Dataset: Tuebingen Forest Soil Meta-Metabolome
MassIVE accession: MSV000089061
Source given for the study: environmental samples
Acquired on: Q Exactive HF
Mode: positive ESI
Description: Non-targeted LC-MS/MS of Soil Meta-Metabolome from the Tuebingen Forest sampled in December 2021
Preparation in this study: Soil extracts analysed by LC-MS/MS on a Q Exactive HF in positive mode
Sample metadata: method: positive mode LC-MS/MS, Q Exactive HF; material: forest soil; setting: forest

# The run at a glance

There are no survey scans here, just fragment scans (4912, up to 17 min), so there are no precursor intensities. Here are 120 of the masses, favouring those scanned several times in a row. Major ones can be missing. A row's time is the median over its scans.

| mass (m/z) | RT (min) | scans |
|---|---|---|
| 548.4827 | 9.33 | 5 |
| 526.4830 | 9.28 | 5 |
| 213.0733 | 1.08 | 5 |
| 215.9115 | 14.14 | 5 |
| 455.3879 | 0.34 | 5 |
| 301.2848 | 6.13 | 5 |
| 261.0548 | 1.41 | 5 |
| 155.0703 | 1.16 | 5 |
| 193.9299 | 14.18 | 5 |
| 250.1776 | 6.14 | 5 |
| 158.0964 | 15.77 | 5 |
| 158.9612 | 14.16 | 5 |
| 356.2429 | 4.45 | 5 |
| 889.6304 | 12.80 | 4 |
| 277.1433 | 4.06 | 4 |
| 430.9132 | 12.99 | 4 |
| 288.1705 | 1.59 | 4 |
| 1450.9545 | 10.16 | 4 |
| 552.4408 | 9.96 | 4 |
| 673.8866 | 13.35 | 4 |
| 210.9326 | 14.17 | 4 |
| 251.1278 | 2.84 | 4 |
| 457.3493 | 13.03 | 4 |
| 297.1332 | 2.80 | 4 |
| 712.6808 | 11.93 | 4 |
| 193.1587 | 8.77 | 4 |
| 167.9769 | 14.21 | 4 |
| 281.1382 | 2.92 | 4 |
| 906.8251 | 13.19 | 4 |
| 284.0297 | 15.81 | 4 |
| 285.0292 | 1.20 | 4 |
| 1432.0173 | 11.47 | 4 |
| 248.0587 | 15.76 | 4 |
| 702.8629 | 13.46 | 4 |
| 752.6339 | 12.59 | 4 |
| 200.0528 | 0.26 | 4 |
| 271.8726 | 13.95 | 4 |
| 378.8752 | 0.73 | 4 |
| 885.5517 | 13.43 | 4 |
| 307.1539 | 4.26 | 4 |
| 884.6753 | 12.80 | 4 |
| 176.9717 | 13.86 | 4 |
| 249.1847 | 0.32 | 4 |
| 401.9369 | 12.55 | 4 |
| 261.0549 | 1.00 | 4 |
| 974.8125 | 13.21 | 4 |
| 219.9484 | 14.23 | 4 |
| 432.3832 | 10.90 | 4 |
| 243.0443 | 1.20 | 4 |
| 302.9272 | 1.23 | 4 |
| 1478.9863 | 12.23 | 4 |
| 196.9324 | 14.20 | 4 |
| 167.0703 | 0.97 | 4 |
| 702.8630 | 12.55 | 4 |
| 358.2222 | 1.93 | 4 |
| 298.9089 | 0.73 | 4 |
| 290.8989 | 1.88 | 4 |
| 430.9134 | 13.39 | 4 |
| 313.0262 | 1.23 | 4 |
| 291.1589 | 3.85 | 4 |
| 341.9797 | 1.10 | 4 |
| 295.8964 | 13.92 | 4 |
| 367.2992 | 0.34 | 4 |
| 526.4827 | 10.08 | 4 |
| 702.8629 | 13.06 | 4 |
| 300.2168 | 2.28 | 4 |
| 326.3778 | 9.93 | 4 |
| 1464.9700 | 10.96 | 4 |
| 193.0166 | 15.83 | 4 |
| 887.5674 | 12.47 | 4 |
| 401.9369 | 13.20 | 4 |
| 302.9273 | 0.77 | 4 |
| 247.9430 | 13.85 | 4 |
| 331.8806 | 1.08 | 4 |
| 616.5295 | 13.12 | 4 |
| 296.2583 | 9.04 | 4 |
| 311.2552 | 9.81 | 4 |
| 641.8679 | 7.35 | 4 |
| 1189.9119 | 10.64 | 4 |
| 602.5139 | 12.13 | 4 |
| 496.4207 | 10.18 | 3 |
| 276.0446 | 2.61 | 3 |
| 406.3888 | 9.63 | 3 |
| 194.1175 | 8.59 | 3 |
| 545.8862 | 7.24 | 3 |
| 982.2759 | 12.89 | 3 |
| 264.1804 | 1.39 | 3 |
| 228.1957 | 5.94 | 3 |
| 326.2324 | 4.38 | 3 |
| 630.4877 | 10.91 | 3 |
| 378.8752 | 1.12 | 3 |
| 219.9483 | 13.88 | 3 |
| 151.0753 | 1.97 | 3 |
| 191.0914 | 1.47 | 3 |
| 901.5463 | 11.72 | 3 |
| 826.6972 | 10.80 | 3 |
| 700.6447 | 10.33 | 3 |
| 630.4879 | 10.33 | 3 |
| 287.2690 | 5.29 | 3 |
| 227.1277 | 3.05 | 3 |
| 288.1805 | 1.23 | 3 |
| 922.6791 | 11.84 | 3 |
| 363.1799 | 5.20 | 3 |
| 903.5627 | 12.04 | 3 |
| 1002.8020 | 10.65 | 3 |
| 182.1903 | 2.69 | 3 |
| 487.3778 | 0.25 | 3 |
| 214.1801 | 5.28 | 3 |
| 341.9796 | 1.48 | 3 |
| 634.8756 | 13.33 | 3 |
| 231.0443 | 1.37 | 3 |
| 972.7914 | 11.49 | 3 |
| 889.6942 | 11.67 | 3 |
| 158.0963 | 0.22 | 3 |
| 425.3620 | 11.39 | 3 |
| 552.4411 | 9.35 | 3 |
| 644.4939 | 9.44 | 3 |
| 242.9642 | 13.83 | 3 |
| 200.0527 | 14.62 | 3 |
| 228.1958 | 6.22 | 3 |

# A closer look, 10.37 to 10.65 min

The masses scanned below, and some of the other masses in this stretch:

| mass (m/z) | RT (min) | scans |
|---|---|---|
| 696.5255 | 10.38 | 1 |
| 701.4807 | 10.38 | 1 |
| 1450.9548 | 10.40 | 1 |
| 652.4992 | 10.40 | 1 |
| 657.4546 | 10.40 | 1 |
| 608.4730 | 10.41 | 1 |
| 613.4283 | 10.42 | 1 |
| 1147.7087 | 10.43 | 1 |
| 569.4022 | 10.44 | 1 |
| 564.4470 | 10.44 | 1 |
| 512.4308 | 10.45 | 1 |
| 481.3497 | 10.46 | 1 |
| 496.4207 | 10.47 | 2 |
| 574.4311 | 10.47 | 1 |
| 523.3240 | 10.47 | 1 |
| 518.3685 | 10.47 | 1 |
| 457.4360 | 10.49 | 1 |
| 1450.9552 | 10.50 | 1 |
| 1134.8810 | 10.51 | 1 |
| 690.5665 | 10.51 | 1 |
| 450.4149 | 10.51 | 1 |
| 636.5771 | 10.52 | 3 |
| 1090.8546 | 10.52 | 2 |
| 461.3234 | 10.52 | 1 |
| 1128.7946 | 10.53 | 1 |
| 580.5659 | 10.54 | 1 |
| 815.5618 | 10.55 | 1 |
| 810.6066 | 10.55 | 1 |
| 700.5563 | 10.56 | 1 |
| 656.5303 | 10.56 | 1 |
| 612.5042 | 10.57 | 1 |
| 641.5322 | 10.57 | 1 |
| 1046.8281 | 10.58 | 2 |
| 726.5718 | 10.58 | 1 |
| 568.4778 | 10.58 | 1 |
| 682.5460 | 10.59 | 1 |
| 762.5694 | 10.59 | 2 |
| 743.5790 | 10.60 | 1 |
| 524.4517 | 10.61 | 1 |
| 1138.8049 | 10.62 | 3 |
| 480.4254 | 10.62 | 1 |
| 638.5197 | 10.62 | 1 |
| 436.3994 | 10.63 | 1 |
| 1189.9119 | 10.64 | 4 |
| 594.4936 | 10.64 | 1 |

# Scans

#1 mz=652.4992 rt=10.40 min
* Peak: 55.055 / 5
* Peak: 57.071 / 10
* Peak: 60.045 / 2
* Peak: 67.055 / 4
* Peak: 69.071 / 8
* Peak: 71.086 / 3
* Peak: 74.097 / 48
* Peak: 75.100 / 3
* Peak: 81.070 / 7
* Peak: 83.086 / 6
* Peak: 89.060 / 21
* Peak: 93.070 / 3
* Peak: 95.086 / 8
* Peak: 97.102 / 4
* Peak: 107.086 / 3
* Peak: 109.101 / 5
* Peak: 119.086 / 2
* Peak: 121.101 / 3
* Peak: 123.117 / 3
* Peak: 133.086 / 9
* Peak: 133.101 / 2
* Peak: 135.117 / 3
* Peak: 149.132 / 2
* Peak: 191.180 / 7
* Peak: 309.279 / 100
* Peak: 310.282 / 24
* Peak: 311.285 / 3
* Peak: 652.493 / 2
The ion is C34H70NO10+. Estimated probability 1.00. Class: Fatty Acyls.
Assigned peaks:
- 55.055 = C4H7+
- 57.071 = C4H9+
- 67.055 = C5H7+
- 69.071 = C5H9+
- 81.070 = C6H9+
- 83.086 = C6H11+
- 95.086 = C7H11+
- 109.101 = C8H13+
- 191.180 = C14H23+
- 309.279 = C20H37O2+
- 652.493 = C34H70NO10+ (precursor)

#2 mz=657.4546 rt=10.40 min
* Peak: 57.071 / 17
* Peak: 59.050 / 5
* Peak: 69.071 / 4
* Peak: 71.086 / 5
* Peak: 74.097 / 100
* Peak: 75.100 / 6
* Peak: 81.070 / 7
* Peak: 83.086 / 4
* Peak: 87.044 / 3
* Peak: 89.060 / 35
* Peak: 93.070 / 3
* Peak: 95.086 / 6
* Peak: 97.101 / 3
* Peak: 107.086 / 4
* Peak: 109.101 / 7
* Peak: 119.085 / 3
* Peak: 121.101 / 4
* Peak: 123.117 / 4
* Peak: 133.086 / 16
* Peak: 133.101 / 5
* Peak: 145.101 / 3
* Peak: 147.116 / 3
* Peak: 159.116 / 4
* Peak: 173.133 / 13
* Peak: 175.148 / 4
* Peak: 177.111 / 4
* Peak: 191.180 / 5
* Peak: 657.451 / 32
The ion is C34H66NaO10+. Another ion of the same compound would help confirm this.

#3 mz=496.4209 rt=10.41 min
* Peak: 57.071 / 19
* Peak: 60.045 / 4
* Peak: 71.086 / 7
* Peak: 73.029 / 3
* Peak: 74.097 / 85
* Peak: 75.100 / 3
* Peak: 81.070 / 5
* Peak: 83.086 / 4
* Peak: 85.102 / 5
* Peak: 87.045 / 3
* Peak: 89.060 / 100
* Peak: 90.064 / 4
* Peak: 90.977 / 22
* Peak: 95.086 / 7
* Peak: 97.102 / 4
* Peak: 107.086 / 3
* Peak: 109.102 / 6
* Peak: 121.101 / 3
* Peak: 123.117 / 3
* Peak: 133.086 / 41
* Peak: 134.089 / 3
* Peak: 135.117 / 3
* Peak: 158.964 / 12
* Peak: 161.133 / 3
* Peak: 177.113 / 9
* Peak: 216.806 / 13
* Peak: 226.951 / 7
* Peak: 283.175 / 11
The ion is C26H58NO7+. Estimated probability 0.96.
Assigned peaks:
- 57.071 = C4H9+
- 71.086 = C5H11+
- 81.070 = C6H9+
- 83.086 = C6H11+
- 85.102 = C6H13+
- 95.086 = C7H11+
- 109.102 = C8H13+
- 283.175 = C12H27O7+

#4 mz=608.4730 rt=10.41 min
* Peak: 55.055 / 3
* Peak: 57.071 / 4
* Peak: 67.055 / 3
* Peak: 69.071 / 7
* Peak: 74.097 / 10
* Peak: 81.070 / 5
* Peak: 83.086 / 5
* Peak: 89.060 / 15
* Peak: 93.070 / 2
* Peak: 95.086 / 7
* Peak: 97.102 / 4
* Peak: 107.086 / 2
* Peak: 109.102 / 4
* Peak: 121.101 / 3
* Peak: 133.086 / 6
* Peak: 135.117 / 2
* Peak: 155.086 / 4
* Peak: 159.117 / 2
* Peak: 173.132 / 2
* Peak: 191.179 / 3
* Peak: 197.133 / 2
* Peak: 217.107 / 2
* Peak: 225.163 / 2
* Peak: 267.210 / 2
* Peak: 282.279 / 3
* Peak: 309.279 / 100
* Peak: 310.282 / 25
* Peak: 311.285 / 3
C32H66NO9+; most likely C32H62O9 as [M+NH4]+. No structure assigned. Estimated probability 0.96. Class: Fatty Acyls.
Candidates for C32H62O9 [M+NH4]+, with the chance of each:
- CCCCCCCCC=CCCCCCCCC(=O)OCCOCCOCCOCCOCCOCCOCCO (in silico), p=0.17
- none of these, p=0.83
Assigned peaks:
- 69.071 = C5H9+
- 81.070 = C6H9+
- 83.086 = C6H11+
- 95.086 = C7H11+
- 309.279 = C20H37O2+

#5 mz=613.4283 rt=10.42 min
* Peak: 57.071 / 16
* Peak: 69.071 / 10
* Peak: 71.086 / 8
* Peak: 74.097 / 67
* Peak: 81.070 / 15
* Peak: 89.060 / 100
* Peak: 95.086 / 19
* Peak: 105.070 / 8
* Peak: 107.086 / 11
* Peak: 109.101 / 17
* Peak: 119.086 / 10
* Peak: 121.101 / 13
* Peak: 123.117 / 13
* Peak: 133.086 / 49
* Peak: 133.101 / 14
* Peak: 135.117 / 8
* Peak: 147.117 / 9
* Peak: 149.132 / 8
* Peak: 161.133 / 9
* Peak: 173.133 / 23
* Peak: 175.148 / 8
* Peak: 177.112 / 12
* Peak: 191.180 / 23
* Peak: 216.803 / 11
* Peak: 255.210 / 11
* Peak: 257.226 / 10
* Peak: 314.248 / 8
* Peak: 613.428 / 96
Appears at about the same time as scan 4, and the two masses fit one molecule, C32H62O9, as [M+NH4]+ there and [M+Na]+ here. So this ion is probably C32H62NaO9+.
Assigned peaks:
- 57.071 = C4H9+
- 69.071 = C5H9+
- 71.086 = C5H11+
- 81.070 = C6H9+
- 95.086 = C7H11+
- 105.070 = C8H9+
- 107.086 = C8H11+
- 109.101 = C8H13+
- 119.086 = C9H11+
- 123.117 = C9H15+
- 135.117 = C10H15+
- 147.117 = C11H15+
- 149.132 = C11H17+
- 161.133 = C12H17+
- 173.133 = C13H17+
- 175.148 = C13H19+
- 191.180 = C14H23+
- 255.210 = C19H27+
- 257.226 = C19H29+
- 613.428 = C32H62NaO9+ (precursor)

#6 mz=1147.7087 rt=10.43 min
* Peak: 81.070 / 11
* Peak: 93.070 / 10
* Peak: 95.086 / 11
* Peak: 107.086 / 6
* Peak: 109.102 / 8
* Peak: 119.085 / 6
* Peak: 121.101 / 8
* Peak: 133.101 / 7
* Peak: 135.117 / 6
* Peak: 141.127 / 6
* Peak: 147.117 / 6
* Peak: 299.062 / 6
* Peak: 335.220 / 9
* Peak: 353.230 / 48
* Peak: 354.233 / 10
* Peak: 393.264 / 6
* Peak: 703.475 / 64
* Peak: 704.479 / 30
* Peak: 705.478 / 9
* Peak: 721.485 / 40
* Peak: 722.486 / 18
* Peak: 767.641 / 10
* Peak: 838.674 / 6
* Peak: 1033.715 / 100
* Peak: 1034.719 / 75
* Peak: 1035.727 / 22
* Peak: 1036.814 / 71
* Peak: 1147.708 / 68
Fragments with one fitting formula: 147.117 C11H15+, 135.117 C10H15+, 119.085 C9H11+, 109.102 C8H13+, 107.086 C8H11+, 95.086 C7H11+, 93.070 C7H9+, 81.070 C6H9+.

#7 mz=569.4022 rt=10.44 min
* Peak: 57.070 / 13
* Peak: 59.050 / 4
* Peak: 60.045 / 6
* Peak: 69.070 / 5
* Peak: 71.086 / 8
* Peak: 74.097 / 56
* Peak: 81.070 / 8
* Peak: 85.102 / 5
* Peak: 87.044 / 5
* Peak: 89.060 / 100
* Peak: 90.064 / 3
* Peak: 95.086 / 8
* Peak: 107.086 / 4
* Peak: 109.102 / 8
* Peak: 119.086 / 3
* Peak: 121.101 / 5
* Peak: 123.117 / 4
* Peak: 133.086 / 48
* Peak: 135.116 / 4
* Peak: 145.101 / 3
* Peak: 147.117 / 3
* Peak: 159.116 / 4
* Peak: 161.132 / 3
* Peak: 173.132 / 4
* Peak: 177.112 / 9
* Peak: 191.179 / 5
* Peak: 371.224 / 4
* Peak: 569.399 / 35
Tentatively CCCCCCCCC=CCCCCCCCC(=O)OCCOCCOCCOCCOCCOCCO or a related isomer (C30H58O8, [M+Na]+). Another ion of the same compound would help confirm this. Estimated probability 0.51.
Assigned peaks:
- 57.070 = C4H9+
- 69.070 = C5H9+
- 71.086 = C5H11+
- 81.070 = C6H9+
- 85.102 = C6H13+
- 87.044 = C4H7O2+
- 95.086 = C7H11+
- 109.102 = C8H13+
- 123.117 = C9H15+
- 191.179 = C14H23+
- 569.399 = C30H58NaO8+ (precursor)

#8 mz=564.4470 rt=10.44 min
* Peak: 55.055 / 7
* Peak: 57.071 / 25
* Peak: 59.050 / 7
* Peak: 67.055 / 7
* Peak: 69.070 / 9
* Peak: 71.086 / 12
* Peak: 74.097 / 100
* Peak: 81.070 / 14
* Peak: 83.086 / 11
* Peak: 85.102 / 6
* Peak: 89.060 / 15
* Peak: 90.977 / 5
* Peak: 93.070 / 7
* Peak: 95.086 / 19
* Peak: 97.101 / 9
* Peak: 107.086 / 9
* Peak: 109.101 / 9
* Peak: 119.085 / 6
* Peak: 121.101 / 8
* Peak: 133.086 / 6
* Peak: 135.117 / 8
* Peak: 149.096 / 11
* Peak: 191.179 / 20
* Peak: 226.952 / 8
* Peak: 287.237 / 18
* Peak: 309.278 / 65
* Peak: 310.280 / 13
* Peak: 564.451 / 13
Comes out with scan 7, and together they fit one molecule, C30H58O8, as [M+Na]+ there and [M+NH4]+ here. The ion is then C30H62NO8+.
Assigned peaks:
- 55.055 = C4H7+
- 57.071 = C4H9+
- 59.050 = C3H7O+
- 67.055 = C5H7+
- 69.070 = C5H9+
- 71.086 = C5H11+
- 81.070 = C6H9+
- 83.086 = C6H11+
- 85.102 = C6H13+
- 93.070 = C7H9+
- 95.086 = C7H11+
- 97.101 = C7H13+
- 107.086 = C8H11+
- 109.101 = C8H13+
- 119.085 = C9H11+
- 135.117 = C10H15+
- 149.096 = C10H13O+
- 191.179 = C14H23+
- 287.237 = C20H31O+
- 309.278 = C20H37O2+
- 564.451 = C30H62NO8+ (precursor)

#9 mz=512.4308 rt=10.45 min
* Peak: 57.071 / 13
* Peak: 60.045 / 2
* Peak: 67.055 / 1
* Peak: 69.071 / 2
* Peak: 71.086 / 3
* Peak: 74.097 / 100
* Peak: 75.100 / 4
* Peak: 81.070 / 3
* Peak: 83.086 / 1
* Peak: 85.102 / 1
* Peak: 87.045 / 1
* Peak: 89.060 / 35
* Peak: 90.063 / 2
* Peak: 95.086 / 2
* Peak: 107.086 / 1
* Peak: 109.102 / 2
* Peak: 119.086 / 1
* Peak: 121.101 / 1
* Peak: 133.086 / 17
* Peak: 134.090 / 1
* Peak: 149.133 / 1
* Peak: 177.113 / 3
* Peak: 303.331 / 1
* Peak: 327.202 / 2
Ion formula probably C30H58NO5+. Another ion of the same compound would help confirm this. Estimated probability 0.70.
Assigned peaks:
- 57.071 = C4H9+
- 74.097 = C4H12N+

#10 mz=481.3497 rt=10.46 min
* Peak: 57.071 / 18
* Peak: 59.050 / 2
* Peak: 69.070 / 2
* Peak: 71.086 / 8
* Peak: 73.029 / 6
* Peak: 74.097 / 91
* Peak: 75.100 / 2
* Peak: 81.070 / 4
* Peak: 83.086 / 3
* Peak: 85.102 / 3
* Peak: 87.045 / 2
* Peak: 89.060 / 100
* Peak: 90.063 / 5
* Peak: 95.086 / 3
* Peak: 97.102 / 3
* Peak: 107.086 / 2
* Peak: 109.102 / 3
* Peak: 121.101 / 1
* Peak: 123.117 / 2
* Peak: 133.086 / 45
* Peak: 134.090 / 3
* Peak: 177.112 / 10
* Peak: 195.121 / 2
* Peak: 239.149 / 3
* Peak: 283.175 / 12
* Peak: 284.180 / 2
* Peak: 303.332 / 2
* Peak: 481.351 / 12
Fragments with one fitting formula: 89.060 C4H9O2+, 74.097 C4H12N+. Commonly read as 89.060 (polyethylene glycol unit), though other structures fit.

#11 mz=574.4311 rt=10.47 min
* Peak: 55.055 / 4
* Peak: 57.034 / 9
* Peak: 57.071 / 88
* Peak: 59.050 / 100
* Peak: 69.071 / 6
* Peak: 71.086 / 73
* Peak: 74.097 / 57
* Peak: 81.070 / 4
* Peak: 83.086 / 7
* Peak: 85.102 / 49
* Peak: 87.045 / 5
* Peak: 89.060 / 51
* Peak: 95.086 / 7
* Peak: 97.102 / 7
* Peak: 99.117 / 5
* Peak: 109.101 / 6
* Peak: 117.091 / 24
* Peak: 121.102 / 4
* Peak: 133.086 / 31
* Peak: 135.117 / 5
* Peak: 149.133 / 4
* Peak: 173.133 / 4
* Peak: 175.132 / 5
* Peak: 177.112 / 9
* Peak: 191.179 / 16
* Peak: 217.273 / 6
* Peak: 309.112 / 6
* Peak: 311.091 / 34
Ion formula probably C31H60NO8+. The call may need more than this one scan. Estimated probability 0.61.
Assigned peaks:
- 55.055 = C4H7+
- 57.034 = C3H5O+
- 57.071 = C4H9+
- 59.050 = C3H7O+
- 69.071 = C5H9+
- 71.086 = C5H11+
- 81.070 = C6H9+
- 83.086 = C6H11+
- 85.102 = C6H13+
- 87.045 = C4H7O2+
- 95.086 = C7H11+
- 97.102 = C7H13+
- 99.117 = C7H15+
- 109.101 = C8H13+
- 117.091 = C6H13O2+
- 135.117 = C10H15+
- 173.133 = C13H17+
- 175.132 = C9H19O3+
- 191.179 = C14H23+

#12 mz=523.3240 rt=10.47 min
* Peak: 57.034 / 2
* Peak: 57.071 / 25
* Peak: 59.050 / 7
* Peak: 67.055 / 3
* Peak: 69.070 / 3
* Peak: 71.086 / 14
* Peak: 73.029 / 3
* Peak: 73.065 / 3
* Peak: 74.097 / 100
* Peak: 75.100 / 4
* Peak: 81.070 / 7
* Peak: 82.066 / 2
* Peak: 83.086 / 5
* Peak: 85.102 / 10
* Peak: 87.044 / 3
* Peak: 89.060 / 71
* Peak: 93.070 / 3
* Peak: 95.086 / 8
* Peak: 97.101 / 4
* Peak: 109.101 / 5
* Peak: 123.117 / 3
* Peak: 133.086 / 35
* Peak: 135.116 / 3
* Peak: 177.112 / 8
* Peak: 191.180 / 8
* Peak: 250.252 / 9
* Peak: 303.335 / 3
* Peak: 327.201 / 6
C27H48NaO8+; most likely C27H48O8 as [M+Na]+. No structure assigned. Estimated probability 0.92.
Assigned peaks:
- 57.071 = C4H9+
- 59.050 = C3H7O+
- 71.086 = C5H11+
- 81.070 = C6H9+
- 83.086 = C6H11+
- 85.102 = C6H13+
- 95.086 = C7H11+
- 97.101 = C7H13+
- 109.101 = C8H13+
- 191.180 = C14H23+
- 327.201 = C14H31O8+

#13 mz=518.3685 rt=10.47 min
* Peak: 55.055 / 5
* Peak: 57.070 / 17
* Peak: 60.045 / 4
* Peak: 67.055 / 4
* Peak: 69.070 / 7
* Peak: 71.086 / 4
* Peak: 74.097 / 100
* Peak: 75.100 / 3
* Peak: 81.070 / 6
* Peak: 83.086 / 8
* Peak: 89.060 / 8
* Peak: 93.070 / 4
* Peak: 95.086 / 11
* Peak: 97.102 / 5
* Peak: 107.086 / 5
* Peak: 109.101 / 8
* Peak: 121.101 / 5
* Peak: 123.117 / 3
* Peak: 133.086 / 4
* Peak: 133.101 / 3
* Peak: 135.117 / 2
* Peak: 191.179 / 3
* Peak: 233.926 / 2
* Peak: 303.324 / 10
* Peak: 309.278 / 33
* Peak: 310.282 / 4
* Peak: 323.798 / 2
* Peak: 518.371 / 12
Appears at about the same time as scan 12, and the two masses fit one molecule, C27H48O8, as [M+Na]+ there and [M+NH4]+ here. That would make the ion C27H52NO8+.
Assigned peaks:
- 55.055 = C4H7+
- 57.070 = C4H9+
- 69.070 = C5H9+
- 71.086 = C5H11+
- 81.070 = C6H9+
- 83.086 = C6H11+
- 95.086 = C7H11+
- 97.102 = C7H13+
- 107.086 = C8H11+
- 109.101 = C8H13+
- 518.371 = C27H52NO8+ (precursor)

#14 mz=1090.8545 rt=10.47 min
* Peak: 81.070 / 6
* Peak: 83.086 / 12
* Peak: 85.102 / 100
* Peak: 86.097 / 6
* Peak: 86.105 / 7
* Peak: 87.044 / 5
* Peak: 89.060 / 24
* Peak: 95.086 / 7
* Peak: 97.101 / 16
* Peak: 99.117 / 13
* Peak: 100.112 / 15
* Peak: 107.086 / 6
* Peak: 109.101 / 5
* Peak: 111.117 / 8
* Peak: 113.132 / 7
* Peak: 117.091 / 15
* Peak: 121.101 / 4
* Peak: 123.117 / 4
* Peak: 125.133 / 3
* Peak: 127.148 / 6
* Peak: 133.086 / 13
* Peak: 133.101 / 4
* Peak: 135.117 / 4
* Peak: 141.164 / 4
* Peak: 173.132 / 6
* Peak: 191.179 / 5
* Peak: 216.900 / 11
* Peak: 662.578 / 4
Fragments with one fitting formula: 127.148 C9H19+, 117.091 C6H13O2+, 113.132 C8H17+, 111.117 C8H15+, 107.086 C8H11+, 100.112 C6H14N+, 99.117 C7H15+, 97.101 C7H13+, 95.086 C7H11+, 89.060 C4H9O2+, 86.097 C5H12N+, 85.102 C6H13+, 81.070 C6H9+. Commonly read as 89.060 (polyethylene glycol unit), though other structures fit.

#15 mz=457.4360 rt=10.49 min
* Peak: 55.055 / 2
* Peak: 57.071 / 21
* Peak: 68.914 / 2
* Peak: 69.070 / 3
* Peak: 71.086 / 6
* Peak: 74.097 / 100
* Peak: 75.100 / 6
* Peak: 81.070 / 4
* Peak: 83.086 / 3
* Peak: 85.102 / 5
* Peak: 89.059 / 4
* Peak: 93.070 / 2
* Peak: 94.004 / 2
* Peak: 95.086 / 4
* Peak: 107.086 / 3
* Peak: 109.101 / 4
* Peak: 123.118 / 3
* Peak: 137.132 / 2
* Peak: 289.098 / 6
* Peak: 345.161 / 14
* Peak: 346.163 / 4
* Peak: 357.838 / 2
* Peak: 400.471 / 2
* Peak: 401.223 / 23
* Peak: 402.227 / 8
Ion formula probably C27H57N2O3+. This scan alone may not settle the call. Estimated probability 0.69.
Assigned peaks:
- 57.071 = C4H9+
- 71.086 = C5H11+
- 74.097 = C4H12N+
- 85.102 = C6H13+
- 95.086 = C7H11+
- 109.101 = C8H13+

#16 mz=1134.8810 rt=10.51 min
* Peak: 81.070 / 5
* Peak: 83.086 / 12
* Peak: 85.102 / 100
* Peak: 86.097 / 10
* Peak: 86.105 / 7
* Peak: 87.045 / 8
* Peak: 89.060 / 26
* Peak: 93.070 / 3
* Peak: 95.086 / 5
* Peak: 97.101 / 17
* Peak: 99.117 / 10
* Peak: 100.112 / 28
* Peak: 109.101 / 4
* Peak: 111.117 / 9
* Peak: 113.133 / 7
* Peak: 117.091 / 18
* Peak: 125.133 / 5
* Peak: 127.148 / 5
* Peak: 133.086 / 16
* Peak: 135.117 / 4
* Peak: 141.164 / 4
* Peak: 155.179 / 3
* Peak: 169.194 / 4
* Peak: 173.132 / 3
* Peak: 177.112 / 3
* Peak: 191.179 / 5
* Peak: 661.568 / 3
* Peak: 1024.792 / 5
Fragments with one fitting formula: 117.091 C6H13O2+, 113.133 C8H17+, 111.117 C8H15+, 100.112 C6H14N+, 99.117 C7H15+, 97.101 C7H13+, 95.086 C7H11+, 89.060 C4H9O2+, 87.045 C4H7O2+, 86.097 C5H12N+, 85.102 C6H13+, 83.086 C6H11+, 81.070 C6H9+. Commonly read as 89.060 (polyethylene glycol unit), though other structures fit.

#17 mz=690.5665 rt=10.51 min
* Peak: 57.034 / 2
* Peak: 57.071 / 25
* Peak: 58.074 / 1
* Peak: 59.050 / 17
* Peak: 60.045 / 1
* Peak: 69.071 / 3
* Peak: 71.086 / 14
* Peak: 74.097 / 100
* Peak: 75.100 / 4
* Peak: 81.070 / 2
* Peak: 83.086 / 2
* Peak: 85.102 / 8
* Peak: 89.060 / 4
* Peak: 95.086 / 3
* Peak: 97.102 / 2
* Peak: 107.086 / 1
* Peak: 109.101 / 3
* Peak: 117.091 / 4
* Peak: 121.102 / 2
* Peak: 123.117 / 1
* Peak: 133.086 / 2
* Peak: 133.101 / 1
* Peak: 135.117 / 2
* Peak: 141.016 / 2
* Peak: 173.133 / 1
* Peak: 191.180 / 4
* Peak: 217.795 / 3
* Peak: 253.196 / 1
Ranked ion formulas (unconfirmed): C42H76NO6+, score 0.69. Assuming C42H76NO6+: peaks explained: 85.102 C6H13+, 71.086 C5H11+, 59.050 C3H7O+, 57.071 C4H9+.

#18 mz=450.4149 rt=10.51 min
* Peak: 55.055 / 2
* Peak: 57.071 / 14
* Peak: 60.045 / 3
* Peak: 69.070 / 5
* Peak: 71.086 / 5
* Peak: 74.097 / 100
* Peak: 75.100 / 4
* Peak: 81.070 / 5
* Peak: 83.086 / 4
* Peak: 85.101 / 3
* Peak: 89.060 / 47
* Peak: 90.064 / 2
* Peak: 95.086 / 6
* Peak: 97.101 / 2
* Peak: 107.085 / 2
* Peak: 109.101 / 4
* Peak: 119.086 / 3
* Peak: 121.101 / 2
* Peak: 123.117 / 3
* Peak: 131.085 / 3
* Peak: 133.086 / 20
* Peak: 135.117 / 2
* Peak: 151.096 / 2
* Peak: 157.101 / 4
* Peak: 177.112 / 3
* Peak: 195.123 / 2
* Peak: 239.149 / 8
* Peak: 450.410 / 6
Fragments with one fitting formula: 95.086 C7H11+, 89.060 C4H9O2+, 74.097 C4H12N+. Commonly read as 89.060 (polyethylene glycol unit), though other structures fit.

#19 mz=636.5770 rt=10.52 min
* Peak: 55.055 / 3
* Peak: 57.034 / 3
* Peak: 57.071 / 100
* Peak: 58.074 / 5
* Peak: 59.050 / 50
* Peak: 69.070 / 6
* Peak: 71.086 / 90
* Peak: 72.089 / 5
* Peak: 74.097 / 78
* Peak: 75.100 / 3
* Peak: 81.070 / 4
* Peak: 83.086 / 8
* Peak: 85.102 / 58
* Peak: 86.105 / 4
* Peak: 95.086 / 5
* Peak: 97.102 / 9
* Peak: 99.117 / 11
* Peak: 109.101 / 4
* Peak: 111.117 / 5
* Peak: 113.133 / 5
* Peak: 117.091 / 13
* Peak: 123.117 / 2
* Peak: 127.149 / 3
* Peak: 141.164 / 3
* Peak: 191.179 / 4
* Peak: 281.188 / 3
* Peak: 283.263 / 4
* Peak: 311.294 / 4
Ion formula probably C36H78NO7+. Estimated probability 0.75.
Assigned peaks:
- 57.071 = C4H9+
- 59.050 = C3H7O+
- 69.070 = C5H9+
- 71.086 = C5H11+
- 81.070 = C6H9+
- 83.086 = C6H11+
- 85.102 = C6H13+
- 95.086 = C7H11+
- 97.102 = C7H13+
- 99.117 = C7H15+
- 109.101 = C8H13+
- 111.117 = C8H15+
- 113.133 = C8H17+
- 117.091 = C6H13O2+
- 191.179 = C14H23+

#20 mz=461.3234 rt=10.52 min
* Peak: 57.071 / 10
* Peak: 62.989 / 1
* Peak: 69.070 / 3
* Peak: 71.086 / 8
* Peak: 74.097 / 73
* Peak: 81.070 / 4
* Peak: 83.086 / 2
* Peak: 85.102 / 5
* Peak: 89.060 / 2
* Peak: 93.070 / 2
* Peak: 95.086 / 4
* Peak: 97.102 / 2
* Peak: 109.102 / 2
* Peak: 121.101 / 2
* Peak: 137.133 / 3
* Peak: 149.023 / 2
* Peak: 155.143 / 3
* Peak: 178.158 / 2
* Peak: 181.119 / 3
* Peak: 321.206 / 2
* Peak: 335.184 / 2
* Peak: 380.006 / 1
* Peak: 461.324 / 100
Fragments with one fitting formula: 95.086 C7H11+, 85.102 C6H13+, 81.070 C6H9+, 74.097 C4H12N+.

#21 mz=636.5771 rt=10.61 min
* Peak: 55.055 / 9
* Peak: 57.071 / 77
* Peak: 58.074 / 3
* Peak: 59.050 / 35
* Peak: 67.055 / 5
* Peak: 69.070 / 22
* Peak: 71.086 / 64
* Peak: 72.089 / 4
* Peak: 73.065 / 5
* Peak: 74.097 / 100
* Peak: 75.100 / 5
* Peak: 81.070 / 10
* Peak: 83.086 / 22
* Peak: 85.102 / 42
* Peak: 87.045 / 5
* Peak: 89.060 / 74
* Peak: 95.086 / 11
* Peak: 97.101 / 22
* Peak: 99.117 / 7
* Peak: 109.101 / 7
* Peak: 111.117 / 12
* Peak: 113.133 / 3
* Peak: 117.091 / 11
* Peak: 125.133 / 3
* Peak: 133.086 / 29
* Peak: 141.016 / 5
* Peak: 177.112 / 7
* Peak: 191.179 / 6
Ion formula probably C36H78NO7+. Estimated probability 0.75.
Assigned peaks:
- 55.055 = C4H7+
- 57.071 = C4H9+
- 59.050 = C3H7O+
- 67.055 = C5H7+
- 69.070 = C5H9+
- 71.086 = C5H11+
- 73.065 = C4H9O+
- 81.070 = C6H9+
- 83.086 = C6H11+
- 85.102 = C6H13+
- 87.045 = C4H7O2+
- 95.086 = C7H11+
- 97.101 = C7H13+
- 99.117 = C7H15+
- 109.101 = C8H13+
- 111.117 = C8H15+
- 117.091 = C6H13O2+
- 191.179 = C14H23+

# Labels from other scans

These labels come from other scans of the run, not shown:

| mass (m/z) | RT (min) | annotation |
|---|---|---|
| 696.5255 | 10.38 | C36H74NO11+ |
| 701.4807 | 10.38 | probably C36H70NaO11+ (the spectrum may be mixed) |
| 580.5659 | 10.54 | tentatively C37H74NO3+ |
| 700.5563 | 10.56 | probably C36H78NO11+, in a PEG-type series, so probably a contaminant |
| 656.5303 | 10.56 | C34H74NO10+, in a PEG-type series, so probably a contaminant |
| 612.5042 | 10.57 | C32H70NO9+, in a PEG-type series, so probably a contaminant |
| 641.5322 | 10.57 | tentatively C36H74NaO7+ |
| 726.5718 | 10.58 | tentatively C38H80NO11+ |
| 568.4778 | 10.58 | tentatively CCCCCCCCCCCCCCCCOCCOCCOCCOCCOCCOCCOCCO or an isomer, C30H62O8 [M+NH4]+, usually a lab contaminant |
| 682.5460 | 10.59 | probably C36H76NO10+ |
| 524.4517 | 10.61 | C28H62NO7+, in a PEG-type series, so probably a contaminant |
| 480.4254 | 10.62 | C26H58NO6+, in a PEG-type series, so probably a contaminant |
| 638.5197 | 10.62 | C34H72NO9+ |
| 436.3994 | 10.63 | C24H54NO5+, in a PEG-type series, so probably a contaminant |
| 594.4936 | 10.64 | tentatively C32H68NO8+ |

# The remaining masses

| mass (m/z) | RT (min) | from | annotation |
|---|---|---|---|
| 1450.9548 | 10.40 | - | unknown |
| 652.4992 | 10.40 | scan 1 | C34H70NO10+ |
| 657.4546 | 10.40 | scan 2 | probably C34H66NaO10+ |
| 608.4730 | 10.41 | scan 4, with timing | probably [M+NH4]+ of the molecule that gives 613.4283 (C32H62O9) |
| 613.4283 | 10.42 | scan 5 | probably C32H62O9 [M+Na]+ |
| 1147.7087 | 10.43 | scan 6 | unknown |
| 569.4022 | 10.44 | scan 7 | tentatively CCCCCCCCC=CCCCCCCCC(=O)OCCOCCOCCOCCOCCOCCO or an isomer, C30H58O8 [M+Na]+, usually a lab contaminant |
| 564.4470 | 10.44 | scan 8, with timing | probably [M+NH4]+ of the molecule that gives 569.4022 (tentatively CCCCCCCCC=CCCCCCCCC(=O)OCCOCCOCCOCCOCCOCCO or an isomer), usually a lab contaminant |
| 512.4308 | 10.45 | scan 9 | tentatively C30H58NO5+ |
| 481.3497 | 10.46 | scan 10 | unknown |
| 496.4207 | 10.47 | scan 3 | C26H58NO7+ |
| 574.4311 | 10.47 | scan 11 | tentatively C31H60NO8+ |
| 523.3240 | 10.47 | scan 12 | probably C27H48O8 [M+Na]+ |
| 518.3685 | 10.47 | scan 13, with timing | probably [M+NH4]+ of the molecule that gives 523.3240 (C27H48O8) |
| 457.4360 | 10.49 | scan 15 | tentatively C27H57N2O3+ |
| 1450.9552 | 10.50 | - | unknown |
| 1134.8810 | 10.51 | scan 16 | unknown |
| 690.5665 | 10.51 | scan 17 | unknown |
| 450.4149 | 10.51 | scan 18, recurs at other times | unknown (perhaps background, or a peak's tail) |
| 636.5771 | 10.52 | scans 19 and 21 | tentatively C36H78NO7+ |
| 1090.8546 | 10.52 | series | likely a PEG-type polymer or detergent, in a series with steps of C2H4O |
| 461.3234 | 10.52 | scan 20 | unknown |
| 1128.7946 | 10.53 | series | likely a PEG-type polymer or detergent, in a series with steps of C2H4O |
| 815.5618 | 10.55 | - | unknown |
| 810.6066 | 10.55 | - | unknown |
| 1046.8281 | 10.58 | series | likely a PEG-type polymer or detergent, in a series with steps of C2H4O |
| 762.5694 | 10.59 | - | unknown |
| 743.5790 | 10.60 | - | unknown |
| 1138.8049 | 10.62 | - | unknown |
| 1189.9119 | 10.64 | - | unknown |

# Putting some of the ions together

- At 10.42 min, 2 masses probably come from one molecule, C32H62O9: 613.4283 [M+Na]+ and 608.4730 [M+NH4]+.
- At 10.44 min, 2 masses probably come from one molecule, tentatively CCCCCCCCC=CCCCCCCCC(=O)OCCOCCOCCOCCOCCOCCO or an isomer (C30H58O8), usually a lab contaminant: 569.4022 [M+Na]+ and 564.4470 [M+NH4]+.
- At 10.47 min, 2 masses probably come from one molecule, C27H48O8: 523.3240 [M+Na]+ and 518.3685 [M+NH4]+.